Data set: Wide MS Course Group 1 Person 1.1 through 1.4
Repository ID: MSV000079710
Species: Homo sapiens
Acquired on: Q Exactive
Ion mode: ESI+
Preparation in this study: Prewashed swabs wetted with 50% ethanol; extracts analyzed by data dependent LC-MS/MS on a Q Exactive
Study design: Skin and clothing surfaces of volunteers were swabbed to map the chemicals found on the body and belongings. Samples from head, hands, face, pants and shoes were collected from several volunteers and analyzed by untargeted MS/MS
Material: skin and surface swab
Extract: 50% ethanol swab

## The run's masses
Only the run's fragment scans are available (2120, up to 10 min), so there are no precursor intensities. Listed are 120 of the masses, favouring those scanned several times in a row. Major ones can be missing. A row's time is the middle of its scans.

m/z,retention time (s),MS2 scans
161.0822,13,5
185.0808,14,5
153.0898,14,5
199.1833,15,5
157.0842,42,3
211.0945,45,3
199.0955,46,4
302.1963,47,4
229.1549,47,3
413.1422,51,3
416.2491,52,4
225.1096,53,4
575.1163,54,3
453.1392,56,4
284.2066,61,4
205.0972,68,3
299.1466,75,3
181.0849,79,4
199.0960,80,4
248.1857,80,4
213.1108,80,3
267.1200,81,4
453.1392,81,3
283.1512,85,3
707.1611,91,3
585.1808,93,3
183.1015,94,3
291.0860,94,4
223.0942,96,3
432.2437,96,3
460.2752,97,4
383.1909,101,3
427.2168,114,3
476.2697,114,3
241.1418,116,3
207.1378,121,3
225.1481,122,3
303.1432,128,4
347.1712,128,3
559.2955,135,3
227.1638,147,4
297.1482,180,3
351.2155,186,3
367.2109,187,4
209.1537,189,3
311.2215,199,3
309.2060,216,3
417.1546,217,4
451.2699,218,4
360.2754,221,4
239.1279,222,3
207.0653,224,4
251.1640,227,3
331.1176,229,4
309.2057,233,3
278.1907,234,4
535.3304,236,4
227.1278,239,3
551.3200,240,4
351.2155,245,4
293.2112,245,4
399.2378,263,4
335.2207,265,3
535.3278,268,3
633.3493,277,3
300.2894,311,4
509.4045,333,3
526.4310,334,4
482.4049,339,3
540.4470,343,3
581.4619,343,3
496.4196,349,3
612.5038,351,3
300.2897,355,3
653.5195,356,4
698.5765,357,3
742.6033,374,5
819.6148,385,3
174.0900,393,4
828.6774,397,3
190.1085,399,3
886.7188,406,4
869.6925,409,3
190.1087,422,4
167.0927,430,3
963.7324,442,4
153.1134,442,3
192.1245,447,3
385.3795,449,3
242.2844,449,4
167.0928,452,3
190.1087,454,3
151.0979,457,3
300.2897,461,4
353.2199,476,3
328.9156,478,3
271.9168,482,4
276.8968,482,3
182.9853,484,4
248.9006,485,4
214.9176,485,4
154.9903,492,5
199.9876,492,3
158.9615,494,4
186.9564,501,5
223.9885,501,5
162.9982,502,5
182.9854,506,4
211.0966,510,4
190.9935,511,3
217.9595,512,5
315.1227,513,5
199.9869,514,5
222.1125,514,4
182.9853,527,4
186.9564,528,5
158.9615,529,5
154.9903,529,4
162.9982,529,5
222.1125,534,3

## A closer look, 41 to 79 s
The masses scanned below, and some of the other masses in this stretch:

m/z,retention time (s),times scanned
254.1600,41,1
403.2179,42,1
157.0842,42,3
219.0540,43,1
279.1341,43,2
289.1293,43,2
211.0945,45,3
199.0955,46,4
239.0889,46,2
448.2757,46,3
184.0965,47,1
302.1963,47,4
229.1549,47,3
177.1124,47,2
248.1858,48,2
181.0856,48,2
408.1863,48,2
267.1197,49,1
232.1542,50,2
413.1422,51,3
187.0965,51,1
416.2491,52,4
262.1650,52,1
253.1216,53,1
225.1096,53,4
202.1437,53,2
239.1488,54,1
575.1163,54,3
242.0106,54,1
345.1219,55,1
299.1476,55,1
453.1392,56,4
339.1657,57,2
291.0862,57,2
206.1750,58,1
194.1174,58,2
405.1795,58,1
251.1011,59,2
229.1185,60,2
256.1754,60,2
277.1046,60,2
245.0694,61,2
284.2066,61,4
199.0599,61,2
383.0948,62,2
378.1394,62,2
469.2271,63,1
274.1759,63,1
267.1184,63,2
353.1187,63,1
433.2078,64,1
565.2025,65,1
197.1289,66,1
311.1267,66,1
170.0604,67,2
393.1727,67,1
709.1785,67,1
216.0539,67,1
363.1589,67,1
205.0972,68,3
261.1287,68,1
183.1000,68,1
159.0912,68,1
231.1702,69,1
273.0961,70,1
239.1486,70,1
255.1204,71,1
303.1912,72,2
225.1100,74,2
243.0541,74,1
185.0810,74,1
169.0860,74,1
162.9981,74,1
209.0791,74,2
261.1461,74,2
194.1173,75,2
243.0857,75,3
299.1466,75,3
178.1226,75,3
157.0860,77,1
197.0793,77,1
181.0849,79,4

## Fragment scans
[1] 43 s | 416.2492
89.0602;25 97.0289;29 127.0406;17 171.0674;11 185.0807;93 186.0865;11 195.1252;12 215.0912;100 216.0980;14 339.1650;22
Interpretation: Small ions: 97.0289 C5H5O2+, 89.0602 C4H9O2+. Possible markers: 89.0602 (polyethylene glycol unit). Formula: undetermined. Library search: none.

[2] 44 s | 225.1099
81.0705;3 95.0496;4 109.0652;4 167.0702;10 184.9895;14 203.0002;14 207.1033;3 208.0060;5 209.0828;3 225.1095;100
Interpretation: Small ions: 81.0705 C6H9+. Formula: undetermined. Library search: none.

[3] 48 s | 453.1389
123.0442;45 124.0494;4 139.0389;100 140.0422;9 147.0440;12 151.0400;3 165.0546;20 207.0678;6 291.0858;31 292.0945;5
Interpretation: Tentatively Catechin 7-O-glucopyranoside, OCC1OC(Oc2cc(O)c3c(c2)OC(c2ccc(O)c(O)c2)C(O)C3)C(O)C(O)C1O or a related isomer (C21H24O11, [M+H]+). Estimated probability 0.50.
Fragment ions:
- m/z 291.0858 C15H15O6+ (loss of C6H10O5)
- m/z 165.0546 C9H9O3+
- m/z 147.0440 C9H7O2+
- m/z 139.0389 C7H7O3+
- m/z 123.0442 C7H7O2+

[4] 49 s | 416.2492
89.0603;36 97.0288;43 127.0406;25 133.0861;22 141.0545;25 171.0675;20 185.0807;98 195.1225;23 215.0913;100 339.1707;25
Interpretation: Small ions: 141.0545 C7H9O3+, 133.0861 C6H13O3+, 97.0288 C5H5O2+, 89.0603 C4H9O2+. Possible markers: 133.0861 (polyethylene glycol unit), 89.0603 (polyethylene glycol unit). Formula: undetermined. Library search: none.

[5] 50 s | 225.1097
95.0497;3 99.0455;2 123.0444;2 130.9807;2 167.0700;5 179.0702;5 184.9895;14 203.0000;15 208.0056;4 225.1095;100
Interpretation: Ion formula probably C10H18NaO4+. This scan alone may not settle the call.

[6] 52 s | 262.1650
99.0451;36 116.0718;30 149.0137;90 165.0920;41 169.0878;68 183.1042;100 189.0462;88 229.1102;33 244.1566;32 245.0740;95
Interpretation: Ion formula C12H24NO5+; adduct and structure open. This scan alone may not settle the call.

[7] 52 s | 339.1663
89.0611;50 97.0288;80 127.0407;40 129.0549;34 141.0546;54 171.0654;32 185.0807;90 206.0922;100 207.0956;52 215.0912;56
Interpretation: Ion formula probably C15H23N4O5+. Estimated probability 0.57.
Fragment ions:
- m/z 215.0912 C10H15O5+ (loss of C5H8N4)
- m/z 206.0922 C10H12N3O2+ (loss of C5H11NO3)
- m/z 185.0807 C9H13O4+ (loss of C6H10N4O)
- m/z 171.0654 C8H11O4+ (loss of C7H12N4O)
- m/z 141.0546 C7H9O3+ (loss of C8H14N4O2)
- m/z 129.0549 C6H9O3+
- m/z 97.0288 C5H5O2+

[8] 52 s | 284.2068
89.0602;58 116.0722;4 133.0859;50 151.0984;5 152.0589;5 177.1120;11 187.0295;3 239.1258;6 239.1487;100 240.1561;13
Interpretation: [M+NH4]+ of C12H26O6; best candidate, uncertain: 3,6,9,12,15-Pentaoxaheptadecan-1-ol, CCOCCOCCOCCOCCOCCO. This scan alone may not settle the call. Estimated probability 0.50.
Ranked candidates for C12H26O6 [M+NH4]+:
- 3,6,9,12,15-Pentaoxaheptadecan-1-ol, CCOCCOCCOCCOCCOCCO, p=50%
- not listed, p=50%
Fragment ions:
- m/z 239.1487 C10H23O6+ (loss of C2H7N)
- m/z 133.0859 C6H13O3+
- m/z 89.0602 C4H9O2+

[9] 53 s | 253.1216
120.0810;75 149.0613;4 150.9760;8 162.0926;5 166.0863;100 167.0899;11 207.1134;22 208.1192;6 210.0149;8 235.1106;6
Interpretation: Small ions: 120.0810 C8H10N+. Possible markers: 120.0810 (phenylalanine immonium). Formula candidates: C9H21N2O4S+ 0.10. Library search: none.

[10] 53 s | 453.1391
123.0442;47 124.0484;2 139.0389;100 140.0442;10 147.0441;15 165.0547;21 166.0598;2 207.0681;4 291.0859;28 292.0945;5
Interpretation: Tentatively Catechin 7-O-glucopyranoside, OCC1OC(Oc2cc(O)c3c(c2)OC(c2ccc(O)c(O)c2)C(O)C3)C(O)C(O)C1O or a related isomer (C21H24O11, [M+H]+). Estimated probability 0.50. Likely class: Flavonoids.
Fragment ions:
- m/z 291.0859 C15H15O6+ (loss of C6H10O5)
- m/z 165.0547 C9H9O3+
- m/z 147.0441 C9H7O2+
- m/z 139.0389 C7H7O3+
- m/z 123.0442 C7H7O2+

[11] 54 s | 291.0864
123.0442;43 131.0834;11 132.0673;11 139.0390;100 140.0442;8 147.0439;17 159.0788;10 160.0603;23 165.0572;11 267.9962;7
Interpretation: [M+H]+ of C15H14O6; best candidate, uncertain: epicatechin, Oc1cc(O)c2c(c1)OC(c1ccc(O)c(O)c1)C(O)C2. This scan alone may not settle the call. Estimated probability 0.57.
Ranked candidates for C15H14O6 [M+H]+:
- epicatechin, Oc1cc(O)c2c(c1)OC(c1ccc(O)c(O)c1)C(O)C2, p=57%
- Oc1cc(O)c(CC2OC2c2ccc(O)c(O)c2)c(O)c1, p=3%
- 2-(2,3-dihydroxyphenyl)-3,4-dihydro-2H-chromene-3,5,7-triol, Oc1cc(O)c2c(c1)OC(c1cccc(O)c1O)C(O)C2, p=3%
- not listed, p=37%
Fragment ions:
- m/z 147.0439 C9H7O2+ (loss of C6H8O4)
- m/z 139.0390 C7H7O3+ (loss of C8H8O3)
- m/z 123.0442 C7H7O2+ (loss of C8H8O4)

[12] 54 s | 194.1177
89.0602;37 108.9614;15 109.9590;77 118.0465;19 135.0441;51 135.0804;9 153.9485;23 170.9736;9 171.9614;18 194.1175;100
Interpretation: Ion formula probably C11H16NO2+.

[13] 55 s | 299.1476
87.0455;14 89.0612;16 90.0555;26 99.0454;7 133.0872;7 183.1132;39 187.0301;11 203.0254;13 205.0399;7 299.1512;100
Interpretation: Small ions: 90.0555 C3H8NO2+. Formula: undetermined. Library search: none.

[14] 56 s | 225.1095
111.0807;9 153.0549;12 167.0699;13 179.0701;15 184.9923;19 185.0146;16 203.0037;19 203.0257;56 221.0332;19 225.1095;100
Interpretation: Ion formula probably C10H18NaO4+.

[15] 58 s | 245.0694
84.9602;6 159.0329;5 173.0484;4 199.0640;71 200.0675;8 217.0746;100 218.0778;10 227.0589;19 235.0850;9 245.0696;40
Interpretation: Likely metal adduct ion. Estimated probability 0.85.

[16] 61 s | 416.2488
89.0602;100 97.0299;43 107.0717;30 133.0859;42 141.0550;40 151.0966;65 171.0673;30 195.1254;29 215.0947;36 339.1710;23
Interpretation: Small ions: 141.0550 C7H9O3+, 133.0859 C6H13O3+, 89.0602 C4H9O2+. Possible markers: 133.0859 (polyethylene glycol unit), 89.0602 (polyethylene glycol unit). Formula: undetermined. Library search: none.

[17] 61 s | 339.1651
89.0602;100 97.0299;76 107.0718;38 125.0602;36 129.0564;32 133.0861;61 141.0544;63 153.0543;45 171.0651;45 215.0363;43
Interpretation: Small ions: 133.0861 C6H13O3+, 125.0602 C7H9O2+, 89.0602 C4H9O2+. Possible markers: 133.0861 (polyethylene glycol unit), 89.0602 (polyethylene glycol unit). Formula: undetermined. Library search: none.

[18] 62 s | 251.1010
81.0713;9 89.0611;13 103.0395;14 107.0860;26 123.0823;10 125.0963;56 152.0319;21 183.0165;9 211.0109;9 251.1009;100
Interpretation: Tentatively Pyroglutamylvaline, CC(C)C(NC(=O)C1CCC(=O)N1)C(=O)O or a related isomer (C10H16N2O4, [M+Na]+). This ion alone may not settle the call. Estimated probability 0.57.
Fragment ions:
- m/z 251.1009 C10H16N2NaO4+ (precursor)
- m/z 152.0319 C5H7NNaO3+ (loss of C5H9NO)
- m/z 125.0963 C8H13O+ (loss of C2H3N2NaO3)
- m/z 107.0860 C8H11+ (loss of C2H5N2NaO4)
- m/z 103.0395 C4H7O3+ (loss of C6H9N2NaO)

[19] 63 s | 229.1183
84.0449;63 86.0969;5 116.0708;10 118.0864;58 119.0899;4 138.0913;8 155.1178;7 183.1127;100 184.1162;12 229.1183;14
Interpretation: Elutes with scan 18, and together they fit one molecule, C10H16N2O4, as [M+Na]+ there and [M+H]+ here. Level 3: C10H16N2O4 | [M+H]+ | Pyroglutamylvaline or isomer | CC(C)C(NC(=O)C1CCC(=O)N1)C(=O)O.
Fragment ions:
- m/z 229.1183 C10H17N2O4+ (precursor)
- m/z 183.1127 C9H15N2O2+ (loss of CH2O2)
- m/z 155.1178 C8H15N2O+ (loss of C2H2O3)
- m/z 138.0913 C8H12NO+ (loss of C2H5NO3)
- m/z 118.0864 C5H12NO2+ (loss of C5H5NO2)
- m/z 116.0708 C5H10NO2+ (loss of C5H7NO2)
- m/z 86.0969 C5H12N+ (loss of C5H5NO4)
- m/z 84.0449 C4H6NO+ (loss of C6H11NO3)

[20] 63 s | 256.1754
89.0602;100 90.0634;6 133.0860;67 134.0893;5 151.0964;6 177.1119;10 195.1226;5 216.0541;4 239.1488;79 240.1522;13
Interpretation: Best structure, with high confidence: pentaethylene glycol, OCCOCCOCCOCCOCCO (C10H22O6, [M+NH4]+). Estimated probability 0.91.
Ranked candidates for C10H22O6 [M+NH4]+:
- pentaethylene glycol, OCCOCCOCCOCCOCCO, p=91%
- not listed, p=9%
Fragment ions:
- m/z 239.1488 C10H23O6+ (loss of NH3)
- m/z 195.1226 C8H19O5+ (loss of C2H7NO)
- m/z 177.1119 C8H17O4+
- m/z 151.0964 C6H15O4+ (loss of C4H11NO2)
- m/z 133.0860 C6H13O3+
- m/z 89.0602 C4H9O2+

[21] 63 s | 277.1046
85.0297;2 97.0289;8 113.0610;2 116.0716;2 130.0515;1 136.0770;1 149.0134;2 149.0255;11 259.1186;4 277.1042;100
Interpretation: Elutes with scan 20, and together they fit one molecule, C10H22O6, as [M+NH4]+ there and [M+K]+ here. That would make the ion C10H22KO6+.

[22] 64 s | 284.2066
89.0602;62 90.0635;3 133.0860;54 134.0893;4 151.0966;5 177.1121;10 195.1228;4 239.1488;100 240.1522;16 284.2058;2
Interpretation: [M+NH4]+ of C12H26O6; best candidate, uncertain: 3,6,9,12,15-Pentaoxaheptadecan-1-ol, CCOCCOCCOCCOCCOCCO. Estimated probability 0.55. Likely class: Organooxygen compounds.
Ranked candidates for C12H26O6 [M+NH4]+:
- 3,6,9,12,15-Pentaoxaheptadecan-1-ol, CCOCCOCCOCCOCCOCCO, p=55%
- not listed, p=45%
Fragment ions:
- m/z 284.2058 C12H30NO6+ (precursor)
- m/z 239.1488 C10H23O6+ (loss of C2H7N)
- m/z 195.1228 C8H19O5+ (loss of C4H11NO)
- m/z 151.0966 C6H15O4+ (loss of C6H15NO2)
- m/z 133.0860 C6H13O3+
- m/z 89.0602 C4H9O2+

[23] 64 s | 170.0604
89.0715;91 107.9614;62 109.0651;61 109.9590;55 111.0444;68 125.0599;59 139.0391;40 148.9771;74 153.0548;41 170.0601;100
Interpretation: Ion formula probably C11H8NO+. This ion alone may not settle the call. Much of the strong signal is not assigned to this ion.

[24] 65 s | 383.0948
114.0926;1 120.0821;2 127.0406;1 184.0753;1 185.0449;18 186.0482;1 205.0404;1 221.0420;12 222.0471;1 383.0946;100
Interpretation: Ion formula probably C15H20NaO10+. This scan alone may not settle the call. Estimated probability 0.90.
Ranked candidates for C15H20O10 [M+Na]+:
- Glucosyringic acid, COc1cc(C(=O)O)cc(OC)c1OC1OC(CO)C(O)C(O)C1O, p=6%
- Benzoic acid + 1O, 2MeO, O-Hex, COc1cc(C(=O)OC2OC(CO)C(O)C(O)C2O)cc(OC)c1O, p=6%
- COc1cc(C(=O)OC2OC(CO)C(O)C(O)C2O)cc(O)c1OC, p=5%
- COc1cc(C(=O)O)c(OC)cc1OC1OC(CO)C(O)C(O)C1O (in silico), p=3%
- not listed, p=80%
Fragment ions:
- m/z 383.0946 C15H20NaO10+ (precursor)
- m/z 221.0420 C9H10NaO5+ (loss of C6H10O5)
- m/z 185.0449 C8H9O5+ (loss of C7H11NaO5)

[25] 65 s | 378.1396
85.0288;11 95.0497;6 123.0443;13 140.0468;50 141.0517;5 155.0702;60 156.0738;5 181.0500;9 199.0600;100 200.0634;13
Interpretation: [M+NH4]+ of C15H20O10: Glucosyringic acid, COc1cc(C(=O)O)cc(OC)c1OC1OC(CO)C(O)C(O)C1O, or an isomer much like it. Estimated probability 0.94.
Ranked candidates for C15H20O10 [M+NH4]+:
- Glucosyringic acid, COc1cc(C(=O)O)cc(OC)c1OC1OC(CO)C(O)C(O)C1O, p=40%
- Benzoic acid + 1O, 2MeO, O-Hex, COc1cc(C(=O)OC2OC(CO)C(O)C(O)C2O)cc(OC)c1O, p=12%
- not listed, p=48%
Fragment ions:
- m/z 199.0600 C9H11O5+ (loss of C6H13NO5)
- m/z 181.0500 C9H9O4+ (loss of C6H15NO6)
- m/z 155.0702 C8H11O3+
- m/z 140.0468 C7H8O3+•
- m/z 123.0443 C7H7O2+
- m/z 95.0497 C6H7O+
- m/z 85.0288 C4H5O2+

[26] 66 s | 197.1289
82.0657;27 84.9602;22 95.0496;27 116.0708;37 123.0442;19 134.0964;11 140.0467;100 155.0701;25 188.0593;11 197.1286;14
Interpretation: Ion formula probably C10H17N2O2+. Much of the strong signal is not assigned to this ion.

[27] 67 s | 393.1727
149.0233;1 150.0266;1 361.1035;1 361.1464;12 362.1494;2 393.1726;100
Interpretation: Losses from the precursor: CH4O to 361.1464. Formula candidates: C21H29O5S+ 0.08. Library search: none.

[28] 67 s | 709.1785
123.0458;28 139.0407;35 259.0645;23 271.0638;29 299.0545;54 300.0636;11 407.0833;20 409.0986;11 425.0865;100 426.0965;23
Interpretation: Tentatively Epicatechin-(2alpha->7,4alpha->8)-epicatechin 3-arabinoside, Oc1cc(O)c2c(c1)OC1(c3ccc(O)c(O)c3)Oc3cc(O)c4c(c3C2C1OC1OCC(O)C(O)C1O)OC(c1ccc(O)c(O)c1)C(O)C4 or a related isomer (C35H32O16, [M+H]+). Estimated probability 0.52.
Ranked candidates for C35H32O16 [M+H]+:
- Epicatechin-(2alpha->7,4alpha->8)-epicatechin 3-arabinoside, Oc1cc(O)c2c(c1)OC1(c3ccc(O)c(O)c3)Oc3cc(O)c4c(c3C2C1OC1OCC(O)C(O)C1O)OC(c1ccc(O)c(O)c1)C(O)C4, p=41%
- Oc1cc(O)c2c(c1)OC1(c3ccc(O)c(O)c3)Oc3cc(O)c4c(c3C2C1O)OC(c1ccc(O)c(O)c1)C(OC1OCC(O)C(O)C1O)C4 (in silico), p=6%
- not listed, p=53%
Fragment ions:
- m/z 426.0965 C22H18O9+•
- m/z 425.0865 C22H17O9+
- m/z 409.0986 C15H21O13+
- m/z 407.0833 C15H19O13+
- m/z 300.0636 C16H12O6+•
- m/z 299.0545 C16H11O6+

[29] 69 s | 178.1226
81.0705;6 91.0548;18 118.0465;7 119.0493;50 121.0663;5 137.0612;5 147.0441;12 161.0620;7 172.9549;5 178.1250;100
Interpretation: Losses from the precursor: C3H9N to 119.0493. Small ions: 91.0548 C7H7+, 81.0705 C6H9+. Possible markers: 91.0548 (benzyl or tropylium). Formula candidates: C11H16NO+ 0.12. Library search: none.

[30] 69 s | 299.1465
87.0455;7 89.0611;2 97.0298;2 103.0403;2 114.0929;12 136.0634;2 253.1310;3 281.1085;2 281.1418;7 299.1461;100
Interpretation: Formula: undetermined. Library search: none.

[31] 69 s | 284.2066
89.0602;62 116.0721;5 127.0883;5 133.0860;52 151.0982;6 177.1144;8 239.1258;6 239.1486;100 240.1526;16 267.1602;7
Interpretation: Ion C12H30NO6+, likely [M+NH4]+ of C12H26O6; structure open. This scan alone may not settle the call. Estimated probability 0.80.
Ranked candidates for C12H26O6 [M+NH4]+:
- 3,6,9,12,15-Pentaoxaheptadecan-1-ol, CCOCCOCCOCCOCCOCCO, p=25%
- not listed, p=75%
Fragment ions:
- m/z 239.1486 C10H23O6+ (loss of C2H7N)
- m/z 133.0860 C6H13O3+
- m/z 89.0602 C4H9O2+

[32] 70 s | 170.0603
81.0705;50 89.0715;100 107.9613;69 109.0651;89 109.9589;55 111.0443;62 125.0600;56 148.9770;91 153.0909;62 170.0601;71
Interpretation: Small ions: 89.0715 C3H9N2O+. Formula: undetermined. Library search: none.

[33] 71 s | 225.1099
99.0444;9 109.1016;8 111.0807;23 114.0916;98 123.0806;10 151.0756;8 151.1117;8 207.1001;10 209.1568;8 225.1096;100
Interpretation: Ion formula probably C10H18NaO4+.

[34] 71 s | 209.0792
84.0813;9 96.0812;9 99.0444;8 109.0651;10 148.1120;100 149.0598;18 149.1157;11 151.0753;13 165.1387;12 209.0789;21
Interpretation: Small ions: 109.0651 C7H9O+, 99.0444 C5H7O2+. Formula: undetermined. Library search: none.

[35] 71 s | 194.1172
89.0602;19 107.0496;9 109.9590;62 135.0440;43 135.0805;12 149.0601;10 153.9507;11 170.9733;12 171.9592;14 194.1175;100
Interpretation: Ion formula C11H16NO2+; adduct and structure open.

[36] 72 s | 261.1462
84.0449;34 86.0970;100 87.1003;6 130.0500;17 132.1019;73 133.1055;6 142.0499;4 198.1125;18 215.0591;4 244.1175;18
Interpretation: Small ions: 132.1019 C6H14NO2+, 130.0500 C5H8NO3+, 86.0970 C5H12N+, 84.0449 C4H6NO+. Possible markers: 86.0970 (leucine or isoleucine immonium), 84.0449 (glutamate or glutamine fragment). Formula: undetermined. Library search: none.

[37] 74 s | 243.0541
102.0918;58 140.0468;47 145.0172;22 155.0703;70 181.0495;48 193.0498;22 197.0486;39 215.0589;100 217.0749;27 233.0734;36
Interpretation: Losses from the precursor: CO to 215.0589, CH2O2 to 197.0486. Small ions: 155.0703 C8H11O3+. Formula: undetermined. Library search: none.

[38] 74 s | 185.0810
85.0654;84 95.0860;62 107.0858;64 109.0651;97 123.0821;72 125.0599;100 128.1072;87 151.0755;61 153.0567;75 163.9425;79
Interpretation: Ion formula C9H13O4+; adduct and structure open. This scan alone may not settle the call.

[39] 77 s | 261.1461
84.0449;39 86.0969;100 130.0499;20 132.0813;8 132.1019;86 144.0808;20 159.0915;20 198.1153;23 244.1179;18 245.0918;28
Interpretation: Small ions: 132.1019 C6H14NO2+, 130.0499 C5H8NO3+, 86.0969 C5H12N+, 84.0449 C4H6NO+. Possible markers: 86.0969 (leucine or isoleucine immonium), 84.0449 (glutamate or glutamine fragment). Formula: undetermined. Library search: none.

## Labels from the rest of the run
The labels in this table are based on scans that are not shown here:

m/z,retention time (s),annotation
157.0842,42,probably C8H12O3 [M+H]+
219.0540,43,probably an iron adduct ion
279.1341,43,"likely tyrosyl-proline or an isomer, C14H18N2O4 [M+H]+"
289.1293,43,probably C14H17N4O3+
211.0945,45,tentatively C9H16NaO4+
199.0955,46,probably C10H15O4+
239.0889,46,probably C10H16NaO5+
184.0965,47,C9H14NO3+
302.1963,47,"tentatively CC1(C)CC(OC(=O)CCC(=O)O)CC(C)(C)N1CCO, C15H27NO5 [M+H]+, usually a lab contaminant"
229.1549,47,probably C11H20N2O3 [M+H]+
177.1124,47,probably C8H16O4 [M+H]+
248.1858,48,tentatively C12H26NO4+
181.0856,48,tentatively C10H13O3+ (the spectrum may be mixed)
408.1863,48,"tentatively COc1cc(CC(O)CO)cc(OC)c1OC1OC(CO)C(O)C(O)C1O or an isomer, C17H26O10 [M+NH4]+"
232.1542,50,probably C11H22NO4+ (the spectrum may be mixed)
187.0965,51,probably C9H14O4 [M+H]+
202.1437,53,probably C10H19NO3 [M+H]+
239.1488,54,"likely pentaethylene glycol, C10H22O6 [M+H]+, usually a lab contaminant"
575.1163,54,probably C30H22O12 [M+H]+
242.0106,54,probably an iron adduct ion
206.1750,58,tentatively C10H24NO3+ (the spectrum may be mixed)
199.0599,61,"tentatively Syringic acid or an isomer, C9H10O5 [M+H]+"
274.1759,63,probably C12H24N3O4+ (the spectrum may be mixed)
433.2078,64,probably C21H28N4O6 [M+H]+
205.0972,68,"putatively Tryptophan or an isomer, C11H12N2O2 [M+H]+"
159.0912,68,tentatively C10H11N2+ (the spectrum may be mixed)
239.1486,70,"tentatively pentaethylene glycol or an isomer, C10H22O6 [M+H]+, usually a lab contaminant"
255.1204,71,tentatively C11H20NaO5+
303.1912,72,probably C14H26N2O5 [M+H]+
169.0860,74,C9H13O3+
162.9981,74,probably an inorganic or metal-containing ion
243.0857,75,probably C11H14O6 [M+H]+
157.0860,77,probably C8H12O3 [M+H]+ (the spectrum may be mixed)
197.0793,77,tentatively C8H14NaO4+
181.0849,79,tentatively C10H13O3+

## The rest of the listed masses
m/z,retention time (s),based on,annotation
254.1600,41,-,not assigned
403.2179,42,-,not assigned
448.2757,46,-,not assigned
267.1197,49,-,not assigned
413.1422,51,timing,probably [M+Na]+ of the molecule that gives 408.1863 (tentatively COc1cc(CC(O)CO)cc(OC)c1OC1OC(CO)C(O)C(O)C1O or an isomer)
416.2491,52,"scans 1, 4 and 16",not assigned
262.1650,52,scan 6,probably C12H24NO5+
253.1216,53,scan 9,not assigned
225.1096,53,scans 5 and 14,tentatively C10H18NaO4+
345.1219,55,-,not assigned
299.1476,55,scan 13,not assigned
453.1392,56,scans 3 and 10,"tentatively Catechin 7-O-glucopyranoside or an isomer, C21H24O11 [M+H]+"
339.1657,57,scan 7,tentatively C15H23N4O5+
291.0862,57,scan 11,"tentatively epicatechin, C15H14O6 [M+H]+"
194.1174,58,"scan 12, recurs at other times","tentatively C11H16NO2+ (perhaps background, or a peak's tail)"
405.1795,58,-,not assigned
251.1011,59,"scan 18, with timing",probably [M+Na]+ of the molecule that gives 229.1185 (tentatively Pyroglutamylvaline or an isomer)
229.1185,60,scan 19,"tentatively Pyroglutamylvaline or an isomer, C10H16N2O4 [M+H]+"
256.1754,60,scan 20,"pentaethylene glycol, C10H22O6 [M+NH4]+, usually a lab contaminant"
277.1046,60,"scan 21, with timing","probably [M+K]+ of the molecule that gives 256.1754 (pentaethylene glycol), usually a lab contaminant"
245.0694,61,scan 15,probably a metal adduct ion
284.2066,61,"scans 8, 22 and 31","tentatively 3,6,9,12,15-Pentaoxaheptadecan-1-ol, C12H26O6 [M+NH4]+, usually a lab contaminant"
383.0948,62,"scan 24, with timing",probably [M+Na]+ of the molecule that gives 378.1394 (Glucosyringic acid or an isomer)
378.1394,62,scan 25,"Glucosyringic acid or an isomer, C15H20O10 [M+NH4]+"
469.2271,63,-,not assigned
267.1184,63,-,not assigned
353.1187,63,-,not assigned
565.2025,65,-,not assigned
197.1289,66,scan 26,tentatively C10H17N2O2+ (the spectrum may be mixed)
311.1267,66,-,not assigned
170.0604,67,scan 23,tentatively C11H8NO+ (the spectrum may be mixed)
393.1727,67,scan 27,not assigned
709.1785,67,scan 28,"tentatively Epicatechin-(2alpha->7,4alpha->8)-epicatechin 3-arabinoside or an isomer, C35H32O16 [M+H]+"
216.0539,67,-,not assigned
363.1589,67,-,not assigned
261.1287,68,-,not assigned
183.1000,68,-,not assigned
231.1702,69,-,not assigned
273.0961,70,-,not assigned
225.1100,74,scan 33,tentatively C10H18NaO4+
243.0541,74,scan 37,not assigned
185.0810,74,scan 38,probably C9H13O4+
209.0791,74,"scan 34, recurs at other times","not assigned (perhaps background, or a peak's tail)"
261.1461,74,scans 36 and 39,not assigned
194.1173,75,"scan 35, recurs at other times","probably C11H16NO2+ (perhaps background, or a peak's tail)"
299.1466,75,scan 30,not assigned
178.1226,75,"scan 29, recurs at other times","not assigned (perhaps background, or a peak's tail)"

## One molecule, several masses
- At 48 s, 2 masses probably come from one molecule, tentatively COc1cc(CC(O)CO)cc(OC)c1OC1OC(CO)C(O)C(O)C1O or an isomer (C17H26O10): 408.1863 [M+NH4]+ and 413.1422 [M+Na]+.
- At 60 s, 2 masses probably come from one molecule, tentatively Pyroglutamylvaline or an isomer (C10H16N2O4): 229.1185 [M+H]+ and 251.1011 [M+Na]+.
- At 60 s, 2 masses probably come from one molecule, pentaethylene glycol (C10H22O6), usually a lab contaminant: 256.1754 [M+NH4]+ and 277.1046 [M+K]+.
- At 62 s, 2 masses probably come from one molecule, Glucosyringic acid or an isomer (C15H20O10): 378.1394 [M+NH4]+ and 383.0948 [M+Na]+.